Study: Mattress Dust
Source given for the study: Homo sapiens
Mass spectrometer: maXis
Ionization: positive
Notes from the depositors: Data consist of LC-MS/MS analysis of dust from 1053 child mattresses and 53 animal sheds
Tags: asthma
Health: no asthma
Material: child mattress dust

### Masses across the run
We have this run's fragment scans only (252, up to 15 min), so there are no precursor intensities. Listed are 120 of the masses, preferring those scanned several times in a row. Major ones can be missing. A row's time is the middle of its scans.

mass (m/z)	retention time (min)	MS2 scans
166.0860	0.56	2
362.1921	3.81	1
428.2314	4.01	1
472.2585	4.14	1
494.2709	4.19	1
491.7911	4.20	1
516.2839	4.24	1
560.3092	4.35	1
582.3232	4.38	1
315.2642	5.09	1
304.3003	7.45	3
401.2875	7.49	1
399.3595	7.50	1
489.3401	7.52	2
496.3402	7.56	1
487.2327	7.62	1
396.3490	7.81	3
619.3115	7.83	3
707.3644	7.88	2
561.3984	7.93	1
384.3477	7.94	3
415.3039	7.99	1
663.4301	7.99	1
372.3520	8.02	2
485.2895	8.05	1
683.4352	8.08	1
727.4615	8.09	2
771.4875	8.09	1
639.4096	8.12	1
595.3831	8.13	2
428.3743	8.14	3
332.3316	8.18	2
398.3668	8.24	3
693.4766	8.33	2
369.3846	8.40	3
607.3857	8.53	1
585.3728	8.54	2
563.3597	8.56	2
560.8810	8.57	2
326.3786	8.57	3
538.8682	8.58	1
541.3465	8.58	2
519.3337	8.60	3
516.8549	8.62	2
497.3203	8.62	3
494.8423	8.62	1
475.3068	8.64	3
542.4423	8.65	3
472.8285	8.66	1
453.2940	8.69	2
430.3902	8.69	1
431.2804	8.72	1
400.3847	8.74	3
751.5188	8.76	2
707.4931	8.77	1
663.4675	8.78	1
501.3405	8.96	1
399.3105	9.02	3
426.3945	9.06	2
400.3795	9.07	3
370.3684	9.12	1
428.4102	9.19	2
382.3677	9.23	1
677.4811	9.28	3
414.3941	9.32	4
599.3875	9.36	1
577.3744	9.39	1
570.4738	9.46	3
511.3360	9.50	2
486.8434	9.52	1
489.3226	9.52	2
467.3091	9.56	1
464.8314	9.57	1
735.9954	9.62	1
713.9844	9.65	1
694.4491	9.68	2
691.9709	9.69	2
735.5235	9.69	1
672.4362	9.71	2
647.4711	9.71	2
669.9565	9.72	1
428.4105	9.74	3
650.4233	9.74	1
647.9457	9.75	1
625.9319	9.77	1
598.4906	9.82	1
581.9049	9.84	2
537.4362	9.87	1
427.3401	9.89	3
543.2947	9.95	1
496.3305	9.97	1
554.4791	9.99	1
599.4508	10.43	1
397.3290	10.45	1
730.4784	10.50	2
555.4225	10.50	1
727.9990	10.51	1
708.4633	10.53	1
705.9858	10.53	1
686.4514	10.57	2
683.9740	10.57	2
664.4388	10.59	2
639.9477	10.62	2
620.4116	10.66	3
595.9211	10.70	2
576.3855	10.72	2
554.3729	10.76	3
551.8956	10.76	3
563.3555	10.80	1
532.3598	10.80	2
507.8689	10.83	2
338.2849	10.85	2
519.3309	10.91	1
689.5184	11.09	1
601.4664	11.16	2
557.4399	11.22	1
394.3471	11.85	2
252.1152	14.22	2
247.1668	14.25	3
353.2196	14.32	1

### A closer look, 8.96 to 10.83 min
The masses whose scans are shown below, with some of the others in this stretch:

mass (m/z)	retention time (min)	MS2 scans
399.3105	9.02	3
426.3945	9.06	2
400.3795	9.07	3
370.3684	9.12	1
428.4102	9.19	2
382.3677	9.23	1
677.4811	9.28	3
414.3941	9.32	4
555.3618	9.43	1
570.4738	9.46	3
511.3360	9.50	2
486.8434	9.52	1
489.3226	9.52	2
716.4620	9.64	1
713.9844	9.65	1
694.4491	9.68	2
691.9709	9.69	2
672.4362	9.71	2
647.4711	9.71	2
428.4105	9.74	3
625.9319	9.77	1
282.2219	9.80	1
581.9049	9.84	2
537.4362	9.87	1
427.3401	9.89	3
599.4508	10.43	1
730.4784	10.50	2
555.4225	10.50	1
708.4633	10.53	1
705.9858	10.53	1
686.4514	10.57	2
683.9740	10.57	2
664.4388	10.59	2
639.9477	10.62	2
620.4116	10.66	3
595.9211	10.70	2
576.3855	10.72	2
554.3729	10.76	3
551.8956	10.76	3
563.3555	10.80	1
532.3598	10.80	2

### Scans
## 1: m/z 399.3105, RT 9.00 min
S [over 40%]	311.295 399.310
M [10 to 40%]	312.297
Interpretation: Tentatively 2-[2-[2-(2-tridecan-7-yloxyethoxy)ethoxy]ethoxy]ethanol, CCCCCCC(CCCCCC)OCCOCCOCCOCCO or a related isomer (C21H44O5, [M+Na]+). (p = 0.51). Class: Organooxygen compounds. This ion alone may not settle the call.
Peak assignments: 311.295 = C20H39O2+; 399.310 = precursor

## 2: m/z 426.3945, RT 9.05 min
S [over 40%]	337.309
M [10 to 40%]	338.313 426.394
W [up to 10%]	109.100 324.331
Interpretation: Best ion formula, uncertain: C26H52NO3+. (p = 0.74).
Peak assignments: 109.100 = C8H13+; 337.309 = C22H41O2+; 426.394 = precursor

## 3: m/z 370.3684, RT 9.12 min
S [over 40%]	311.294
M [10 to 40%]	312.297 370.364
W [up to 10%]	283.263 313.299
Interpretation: [M]+ of C23H48NO2; probably Choline stearate, CCCCCCCCCCCCCCCCCC(=O)OCC[N+](C)(C)C or a near isomer. (p = 0.80). Class: Organonitrogen compounds.
Peak assignments: 311.294 = C20H39O2+; 370.364 = precursor

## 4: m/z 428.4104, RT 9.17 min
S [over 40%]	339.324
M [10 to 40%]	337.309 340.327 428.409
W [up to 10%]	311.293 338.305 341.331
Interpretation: C26H54NO3+; most likely C26H54NO3 as [M]+. No structure assigned. (p = 0.81).
Peak assignments: 339.324 = C22H43O2+; 428.409 = precursor
Possible structures for C26H54NO3 [M]+ (probability): CCCCCCCCCCCCCCCCCCCC(=O)OCC[N+](C)(C)CCO (in silico), p=17%; not listed, p=83%

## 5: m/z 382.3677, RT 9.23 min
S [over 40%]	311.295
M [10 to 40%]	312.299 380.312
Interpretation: Best ion formula, uncertain: C24H48NO2+. (p = 0.76).
Peak assignments: 311.295 = C20H39O2+

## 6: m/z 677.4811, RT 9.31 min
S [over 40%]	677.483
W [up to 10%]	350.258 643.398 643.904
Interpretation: Ion formula C34H70NaO11+; adduct and structure open. This ion alone may not settle the call.

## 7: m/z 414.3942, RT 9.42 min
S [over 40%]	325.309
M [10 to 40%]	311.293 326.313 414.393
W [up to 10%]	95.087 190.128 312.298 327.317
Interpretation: C25H52NO3+; most likely C25H52NO3 as [M]+. No structure assigned. (p = 0.84).
Peak assignments: 95.087 = C7H11+; 311.293 = C20H39O2+; 325.309 = C21H41O2+; 414.393 = precursor
Possible structures for C25H52NO3 [M]+ (probability): CCCCCCCCCCCCCCCCCC(=O)OCCC[N+](C)(C)CCO (in silico), p=11%; not listed, p=89%

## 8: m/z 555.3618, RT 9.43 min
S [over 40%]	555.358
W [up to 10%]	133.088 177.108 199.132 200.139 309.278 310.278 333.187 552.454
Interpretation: Best ion formula, uncertain: C32H52NaO6+. A better scan would help confirm this.

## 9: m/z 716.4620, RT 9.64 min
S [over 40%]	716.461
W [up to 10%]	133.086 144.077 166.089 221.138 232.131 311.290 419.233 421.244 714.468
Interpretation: Best ion formula, uncertain: C34H70NO12S+. A better scan would help confirm this. (p = 0.73).
Peak assignments: 133.086 = C6H13O3+; 166.089 = C6H16NO2S+; 221.138 = C10H21O5+; 232.131 = C14H18NO2+; 421.244 = C20H37O9+; 716.461 = precursor

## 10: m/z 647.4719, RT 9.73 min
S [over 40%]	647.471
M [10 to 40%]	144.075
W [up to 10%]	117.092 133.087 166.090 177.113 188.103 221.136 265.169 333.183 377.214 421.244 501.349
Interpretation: C33H68NaO10+; most likely C33H68O10 as [M+Na]+. No structure assigned. (p = 0.76).
Peak assignments: 117.092 = C6H13O2+; 133.087 = C6H13O3+; 221.136 = C10H21O5+; 377.214 = C16H34NaO8+; 421.244 = C18H38NaO9+; 647.471 = precursor
Possible structures for C33H68O10 [M+Na]+ (probability): CCCCCCCCCCCCCCCOCCOCCOCCOCCOCCOCCOCCOCCOCCO, p=39%; CCCCCCCCCCCCCOCCOCCOCCOCCOCCOCCOCCOCCOCCOCC, p=12%; CCCCCCCCCCCCOCC(C)OCC(C)OCC(C)OCCOCCOCCOCCOCCOCCO, p=5%; not listed, p=44%

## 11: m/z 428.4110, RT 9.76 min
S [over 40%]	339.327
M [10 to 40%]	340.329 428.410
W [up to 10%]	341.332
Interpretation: C26H54NO3+; most likely C26H54NO3 as [M]+. No structure assigned. (p = 0.81).
Peak assignments: 339.327 = C22H43O2+; 428.410 = precursor
Possible structures for C26H54NO3 [M]+ (probability): CCCCCCCCCCCCCCCCCCCC(=O)OCC[N+](C)(C)CCO (in silico), p=17%; not listed, p=83%

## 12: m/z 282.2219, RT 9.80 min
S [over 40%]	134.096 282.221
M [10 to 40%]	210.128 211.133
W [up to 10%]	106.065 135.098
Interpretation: [M+H]+ of C20H27N; best candidate, uncertain: N-phenyl-4-(2,4,4-trimethylpentan-2-yl)aniline, CC(C)(C)CC(C)(C)c1ccc(Nc2ccccc2)cc1. (p = 0.58). Class: Benzene and substituted derivatives.
Peak assignments: 106.065 = C7H8N+; 134.096 = C9H12N+; 210.128 = C15H16N+; 282.221 = precursor
Possible structures for C20H27N [M+H]+ (probability): N-phenyl-4-(2,4,4-trimethylpentan-2-yl)aniline, CC(C)(C)CC(C)(C)c1ccc(Nc2ccccc2)cc1, p=58%; DBDPA, CC(C)(C)c1ccc(Nc2ccc(C(C)(C)C)cc2)cc1, p=10%; 4-(2-methylheptan-2-yl)-N-phenylaniline, CCCCCC(C)(C)c1ccc(Nc2ccccc2)cc1, p=6%; not listed, p=26%

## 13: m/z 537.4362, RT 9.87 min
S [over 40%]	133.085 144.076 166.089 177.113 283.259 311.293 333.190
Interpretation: Best ion formula, uncertain: C29H61O8+. A better scan would help confirm this. Much of the strong signal is not assigned to this ion.

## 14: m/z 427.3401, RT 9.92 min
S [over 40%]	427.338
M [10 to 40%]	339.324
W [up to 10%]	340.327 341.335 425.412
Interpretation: Tentatively 2-[2-[2-(2-pentadecoxyethoxy)ethoxy]ethoxy]ethanol, CCCCCCCCCCCCCCCOCCOCCOCCOCCO or a related isomer (C23H48O5, [M+Na]+). This ion alone may not settle the call. (p = 0.62).
Peak assignments: 339.324 = C22H43O2+; 427.338 = precursor

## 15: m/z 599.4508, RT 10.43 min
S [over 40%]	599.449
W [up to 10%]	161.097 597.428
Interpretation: C32H64NaO8+; most likely C32H64O8 as [M+Na]+. No structure assigned. This ion alone may not settle the call. (p = 0.77).
Peak assignments: 161.097 = C11H13O+; 599.449 = precursor

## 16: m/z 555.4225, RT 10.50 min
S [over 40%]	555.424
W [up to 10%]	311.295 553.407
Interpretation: Best ion formula, uncertain: C30H60NaO7+. This ion alone may not settle the call.

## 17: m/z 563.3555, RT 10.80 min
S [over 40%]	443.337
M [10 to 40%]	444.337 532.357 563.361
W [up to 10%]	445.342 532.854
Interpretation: Best ion formula, uncertain: C30H52NaO8+. (p = 0.63).
Possible structures for C30H52O8 [M+Na]+ (probability): CCCCCCCCCCCCCOCCOCCOCCOCCOCCOC(=O)c1ccccc1O (in silico), p=14%; not listed, p=86%

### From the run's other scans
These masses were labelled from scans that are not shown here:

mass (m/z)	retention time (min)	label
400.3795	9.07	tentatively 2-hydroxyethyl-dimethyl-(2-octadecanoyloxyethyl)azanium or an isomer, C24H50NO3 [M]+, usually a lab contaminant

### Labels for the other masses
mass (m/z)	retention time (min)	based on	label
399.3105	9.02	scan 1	tentatively 2-[2-[2-(2-tridecan-7-yloxyethoxy)ethoxy]ethoxy]ethanol or an isomer, C21H44O5 [M+Na]+, usually a lab contaminant
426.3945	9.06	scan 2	tentatively C26H52NO3+
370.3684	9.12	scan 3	likely Choline stearate or an isomer, C23H48NO2 [M]+
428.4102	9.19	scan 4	probably C26H54NO3 [M]+
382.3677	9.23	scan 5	tentatively C24H48NO2+
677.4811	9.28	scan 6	probably C34H70NaO11+
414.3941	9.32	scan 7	probably C25H52NO3 [M]+
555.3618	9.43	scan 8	tentatively C32H52NaO6+, in a PEG-type series, so probably a contaminant
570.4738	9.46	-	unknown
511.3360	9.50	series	probably a PEG-type polymer or detergent, in a series with steps of C2H4O
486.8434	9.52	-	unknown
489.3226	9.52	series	probably a PEG-type polymer or detergent, in a series with steps of C2H4O
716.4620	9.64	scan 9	tentatively C34H70NO12S+, in a PEG-type series, so probably a contaminant
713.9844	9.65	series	probably a PEG-type polymer or detergent, in a series with steps of C2H4O
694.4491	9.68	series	probably a PEG-type polymer or detergent, in a series with steps of C2H4O
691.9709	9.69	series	probably a PEG-type polymer or detergent, in a series with steps of C2H4O
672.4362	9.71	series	probably a PEG-type polymer or detergent, in a series with steps of C2H4O
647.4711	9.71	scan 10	probably C33H68O10 [M+Na]+
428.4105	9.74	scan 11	probably C26H54NO3 [M]+
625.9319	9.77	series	probably a PEG-type polymer or detergent, in a series with steps of C2H4O
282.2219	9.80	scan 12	tentatively N-phenyl-4-(2,4,4-trimethylpentan-2-yl)aniline, C20H27N [M+H]+, usually a lab contaminant
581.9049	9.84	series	probably a PEG-type polymer or detergent, in a series with steps of C2H4O
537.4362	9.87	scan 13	tentatively C29H61O8+ (the spectrum may be mixed)
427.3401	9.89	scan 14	tentatively 2-[2-[2-(2-pentadecoxyethoxy)ethoxy]ethoxy]ethanol or an isomer, C23H48O5 [M+Na]+, usually a lab contaminant
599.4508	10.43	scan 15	probably C32H64O8 [M+Na]+
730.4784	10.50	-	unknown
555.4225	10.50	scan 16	tentatively C30H60NaO7+
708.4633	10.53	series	probably a PEG-type polymer or detergent, in a series with steps of C2H4O
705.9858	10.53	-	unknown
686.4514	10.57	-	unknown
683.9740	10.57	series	probably a PEG-type polymer or detergent, in a series with steps of C2H4O
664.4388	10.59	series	probably a PEG-type polymer or detergent, in a series with steps of C2H4O
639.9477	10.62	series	probably a PEG-type polymer or detergent, in a series with steps of C2H4O
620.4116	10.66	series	probably a PEG-type polymer or detergent, in a series with steps of C2H4O
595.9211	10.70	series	probably a PEG-type polymer or detergent, in a series with steps of C2H4O
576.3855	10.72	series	probably a PEG-type polymer or detergent, in a series with steps of C2H4O
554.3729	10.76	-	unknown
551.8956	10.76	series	probably a PEG-type polymer or detergent, in a series with steps of C2H4O
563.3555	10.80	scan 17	tentatively C30H52NaO8+
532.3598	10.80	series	probably a PEG-type polymer or detergent, in a series with steps of C2H4O